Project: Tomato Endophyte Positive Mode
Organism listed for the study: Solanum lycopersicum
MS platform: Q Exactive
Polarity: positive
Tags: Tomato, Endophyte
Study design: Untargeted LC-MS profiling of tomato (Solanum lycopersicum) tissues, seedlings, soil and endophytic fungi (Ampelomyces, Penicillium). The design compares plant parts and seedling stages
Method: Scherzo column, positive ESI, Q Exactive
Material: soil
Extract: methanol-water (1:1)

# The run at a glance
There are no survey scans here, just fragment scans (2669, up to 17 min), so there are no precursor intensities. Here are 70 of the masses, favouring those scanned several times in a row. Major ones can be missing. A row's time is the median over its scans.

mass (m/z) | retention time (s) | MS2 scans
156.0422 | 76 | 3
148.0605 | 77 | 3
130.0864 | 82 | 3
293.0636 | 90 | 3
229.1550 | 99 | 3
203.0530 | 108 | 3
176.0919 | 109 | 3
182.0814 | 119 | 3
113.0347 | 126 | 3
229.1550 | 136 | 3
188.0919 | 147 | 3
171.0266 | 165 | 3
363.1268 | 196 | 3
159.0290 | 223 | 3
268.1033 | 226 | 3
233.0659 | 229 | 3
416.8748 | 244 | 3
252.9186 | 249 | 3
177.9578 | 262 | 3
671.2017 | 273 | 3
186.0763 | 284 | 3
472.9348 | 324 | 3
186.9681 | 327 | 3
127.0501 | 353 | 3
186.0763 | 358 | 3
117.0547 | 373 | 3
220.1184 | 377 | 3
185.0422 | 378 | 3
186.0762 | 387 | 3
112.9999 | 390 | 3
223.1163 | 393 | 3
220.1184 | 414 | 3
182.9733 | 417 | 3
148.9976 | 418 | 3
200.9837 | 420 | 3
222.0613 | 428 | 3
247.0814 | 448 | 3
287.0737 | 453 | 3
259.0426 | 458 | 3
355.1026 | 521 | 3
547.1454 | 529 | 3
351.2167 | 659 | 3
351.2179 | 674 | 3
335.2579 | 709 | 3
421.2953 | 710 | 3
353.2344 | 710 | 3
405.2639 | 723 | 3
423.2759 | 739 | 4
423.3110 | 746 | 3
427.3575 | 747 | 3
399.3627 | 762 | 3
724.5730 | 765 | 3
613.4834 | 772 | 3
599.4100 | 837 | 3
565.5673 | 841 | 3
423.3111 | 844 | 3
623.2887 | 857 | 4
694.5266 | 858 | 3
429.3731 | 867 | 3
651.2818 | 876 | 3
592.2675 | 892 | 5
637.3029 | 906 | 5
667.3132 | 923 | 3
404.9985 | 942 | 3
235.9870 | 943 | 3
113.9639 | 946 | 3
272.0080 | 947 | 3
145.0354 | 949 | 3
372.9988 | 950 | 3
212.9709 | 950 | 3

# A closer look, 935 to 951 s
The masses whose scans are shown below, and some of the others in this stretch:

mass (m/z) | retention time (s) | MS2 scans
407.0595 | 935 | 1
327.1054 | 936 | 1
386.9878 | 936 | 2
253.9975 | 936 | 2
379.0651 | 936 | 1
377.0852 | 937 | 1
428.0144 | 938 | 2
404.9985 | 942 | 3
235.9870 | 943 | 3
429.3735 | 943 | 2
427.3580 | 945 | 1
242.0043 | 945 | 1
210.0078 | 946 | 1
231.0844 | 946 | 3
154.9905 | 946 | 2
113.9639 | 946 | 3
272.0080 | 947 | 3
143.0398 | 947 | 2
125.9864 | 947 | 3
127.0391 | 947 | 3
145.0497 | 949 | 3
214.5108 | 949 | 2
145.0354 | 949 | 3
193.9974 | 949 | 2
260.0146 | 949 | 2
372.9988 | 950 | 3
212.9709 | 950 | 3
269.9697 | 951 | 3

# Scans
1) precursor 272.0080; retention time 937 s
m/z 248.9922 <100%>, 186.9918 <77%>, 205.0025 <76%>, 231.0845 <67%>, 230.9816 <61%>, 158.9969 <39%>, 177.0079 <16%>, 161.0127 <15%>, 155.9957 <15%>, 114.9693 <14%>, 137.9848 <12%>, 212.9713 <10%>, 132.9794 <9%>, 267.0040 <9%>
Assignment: Likely metal adduct ion. (p = 0.64)

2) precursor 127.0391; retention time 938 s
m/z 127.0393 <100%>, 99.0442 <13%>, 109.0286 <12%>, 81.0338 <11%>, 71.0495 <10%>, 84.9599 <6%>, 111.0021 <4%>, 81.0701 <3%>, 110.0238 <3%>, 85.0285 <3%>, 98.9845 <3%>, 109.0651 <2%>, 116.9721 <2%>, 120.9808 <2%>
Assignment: Losses from the precursor: H2O to 109.0286, CO to 99.0442, C2H2O to 85.0285, CH2O2 to 81.0338. By mass alone: 109.0286 C6H5O2+, 99.0442 C5H7O2+, 85.0285 C4H5O2+, 81.0338 C5H5O+, 71.0495 C4H7O+. Formula: undetermined. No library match.

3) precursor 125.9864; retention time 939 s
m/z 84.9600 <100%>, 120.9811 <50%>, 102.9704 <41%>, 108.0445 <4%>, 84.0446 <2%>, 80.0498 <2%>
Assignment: Reads as calcium adduct ion (CaC3H4NO2+). (p = 0.65)

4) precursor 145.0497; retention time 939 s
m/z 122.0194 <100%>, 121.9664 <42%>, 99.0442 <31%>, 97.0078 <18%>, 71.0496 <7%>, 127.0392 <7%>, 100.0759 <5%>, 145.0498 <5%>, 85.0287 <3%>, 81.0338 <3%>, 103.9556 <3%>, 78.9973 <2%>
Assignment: Ion formula C6H9O4+; adduct and structure open. Much of the strong signal is not assigned to this ion.

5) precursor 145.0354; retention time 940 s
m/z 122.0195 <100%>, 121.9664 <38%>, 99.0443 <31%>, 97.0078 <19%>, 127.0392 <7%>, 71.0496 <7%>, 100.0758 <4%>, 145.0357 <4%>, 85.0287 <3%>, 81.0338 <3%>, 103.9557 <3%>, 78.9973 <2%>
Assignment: By mass alone: 99.0443 C5H7O2+, 71.0496 C4H7O+. Formula: undetermined. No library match.

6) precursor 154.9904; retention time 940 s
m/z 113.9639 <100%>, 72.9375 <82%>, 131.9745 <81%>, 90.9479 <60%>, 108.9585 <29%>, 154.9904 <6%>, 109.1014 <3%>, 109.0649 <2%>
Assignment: Likely inorganic or metal-containing ion. (p = 0.80)

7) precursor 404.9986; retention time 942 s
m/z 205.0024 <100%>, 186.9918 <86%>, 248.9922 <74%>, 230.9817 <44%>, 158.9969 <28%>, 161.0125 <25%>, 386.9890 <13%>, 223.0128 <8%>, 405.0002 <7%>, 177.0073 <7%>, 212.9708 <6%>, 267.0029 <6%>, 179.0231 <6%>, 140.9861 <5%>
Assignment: Losses from the precursor: H2O to 386.9890. Ranked ion formulas (unconfirmed): C15H11NaO10P+ 0.77; C16H11ClNaO9+ 0.19. The first would be C15H11O10P as [M+Na]+. Assuming C15H11NaO10P+: fragments: 386.9890 C15H9NaO9P+, 248.9922 C9H7NaO5P+, 230.9817 C9H5NaO4P+, 205.0024 C8H7NaO3P+. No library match.

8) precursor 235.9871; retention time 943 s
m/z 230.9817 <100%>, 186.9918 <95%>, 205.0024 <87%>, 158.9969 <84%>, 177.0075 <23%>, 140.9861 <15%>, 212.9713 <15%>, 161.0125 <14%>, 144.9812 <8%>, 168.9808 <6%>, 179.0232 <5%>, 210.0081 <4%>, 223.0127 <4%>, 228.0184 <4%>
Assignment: Likely metal adduct ion. (p = 0.86)

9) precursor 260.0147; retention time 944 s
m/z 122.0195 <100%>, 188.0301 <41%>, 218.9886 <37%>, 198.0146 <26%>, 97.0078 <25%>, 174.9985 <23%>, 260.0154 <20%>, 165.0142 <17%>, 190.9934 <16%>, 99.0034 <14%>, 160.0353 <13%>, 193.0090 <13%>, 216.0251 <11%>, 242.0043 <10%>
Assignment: Losses from the precursor: H2O to 242.0043, CO2 to 216.0251. Ranked ion formulas (unconfirmed): C7H6N3O8+ 0.67. The first would be C7H5N3O8 as [M+H]+. Assuming C7H6N3O8+: fragment formulas: 242.0043 C7H4N3O7+, 218.9886 C5H3N2O8+, 216.0251 C6H6N3O6+, 198.0146 C6H4N3O5+, 193.0090 C4H5N2O7+, 190.9934 C4H3N2O7+, 188.0301 C5H6N3O5+, 174.9985 C4H3N2O6+, 160.0353 C4H6N3O4+. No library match.

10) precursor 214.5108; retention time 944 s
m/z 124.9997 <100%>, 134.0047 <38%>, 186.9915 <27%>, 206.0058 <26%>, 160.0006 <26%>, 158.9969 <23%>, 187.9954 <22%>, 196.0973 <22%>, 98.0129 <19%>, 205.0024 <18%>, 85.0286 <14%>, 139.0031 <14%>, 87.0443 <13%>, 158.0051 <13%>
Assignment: Formula: undetermined. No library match.

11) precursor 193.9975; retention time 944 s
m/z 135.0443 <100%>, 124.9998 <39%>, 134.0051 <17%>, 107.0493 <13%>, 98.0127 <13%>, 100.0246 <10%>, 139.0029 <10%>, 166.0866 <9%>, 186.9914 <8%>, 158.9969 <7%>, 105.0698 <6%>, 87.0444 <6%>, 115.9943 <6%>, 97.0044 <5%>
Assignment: Formula: undetermined. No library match.

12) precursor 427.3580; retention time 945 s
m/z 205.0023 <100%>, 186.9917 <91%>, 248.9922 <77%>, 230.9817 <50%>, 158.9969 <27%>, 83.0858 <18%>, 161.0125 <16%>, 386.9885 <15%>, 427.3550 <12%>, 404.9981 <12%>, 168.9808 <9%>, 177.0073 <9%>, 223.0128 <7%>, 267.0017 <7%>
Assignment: Best ion formula, uncertain: C29H47O2+. A better scan would help confirm this. Much of the strong signal is not assigned to this ion.

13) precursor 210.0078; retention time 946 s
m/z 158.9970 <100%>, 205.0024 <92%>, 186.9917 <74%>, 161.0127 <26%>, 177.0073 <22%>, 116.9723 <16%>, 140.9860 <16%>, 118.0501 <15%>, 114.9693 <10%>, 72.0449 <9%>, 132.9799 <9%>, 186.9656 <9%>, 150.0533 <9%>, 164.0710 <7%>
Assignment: Likely metal adduct ion. (p = 0.61)

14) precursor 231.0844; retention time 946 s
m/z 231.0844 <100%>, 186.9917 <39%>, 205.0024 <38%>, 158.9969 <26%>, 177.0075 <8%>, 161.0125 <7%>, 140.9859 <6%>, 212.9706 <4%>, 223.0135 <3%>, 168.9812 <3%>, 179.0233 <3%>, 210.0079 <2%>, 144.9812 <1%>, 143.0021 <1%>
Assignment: Likely inorganic or metal-containing ion. A better scan would help confirm this. (p = 0.78)

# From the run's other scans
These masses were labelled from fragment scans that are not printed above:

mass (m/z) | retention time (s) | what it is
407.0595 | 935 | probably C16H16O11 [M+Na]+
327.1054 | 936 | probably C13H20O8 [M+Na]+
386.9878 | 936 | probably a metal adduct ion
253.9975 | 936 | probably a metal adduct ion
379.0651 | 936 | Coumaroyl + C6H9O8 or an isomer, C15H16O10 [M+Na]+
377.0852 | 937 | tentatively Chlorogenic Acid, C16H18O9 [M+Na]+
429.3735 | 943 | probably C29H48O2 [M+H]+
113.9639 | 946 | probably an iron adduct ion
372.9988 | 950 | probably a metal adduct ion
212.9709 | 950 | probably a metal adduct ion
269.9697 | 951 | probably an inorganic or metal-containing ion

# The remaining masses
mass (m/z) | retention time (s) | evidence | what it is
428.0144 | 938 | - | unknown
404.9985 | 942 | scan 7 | unknown
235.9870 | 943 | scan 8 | probably a metal adduct ion
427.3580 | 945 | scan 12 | tentatively C29H47O2+ (the spectrum may be mixed)
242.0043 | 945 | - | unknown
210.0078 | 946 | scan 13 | probably a metal adduct ion
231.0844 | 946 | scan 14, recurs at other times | probably an inorganic or metal-containing ion (perhaps background, or a peak's tail)
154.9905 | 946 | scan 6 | probably an inorganic or metal-containing ion
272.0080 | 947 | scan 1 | probably a metal adduct ion
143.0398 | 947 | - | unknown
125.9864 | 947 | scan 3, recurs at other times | probably a calcium adduct ion (perhaps background, or a peak's tail)
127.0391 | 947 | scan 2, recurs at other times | unknown (perhaps background, or a peak's tail)
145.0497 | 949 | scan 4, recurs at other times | probably C6H9O4+ (the spectrum may be mixed) (perhaps background, or a peak's tail)
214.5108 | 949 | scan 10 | unknown
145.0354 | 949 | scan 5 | unknown
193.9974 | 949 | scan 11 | unknown
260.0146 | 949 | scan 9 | unknown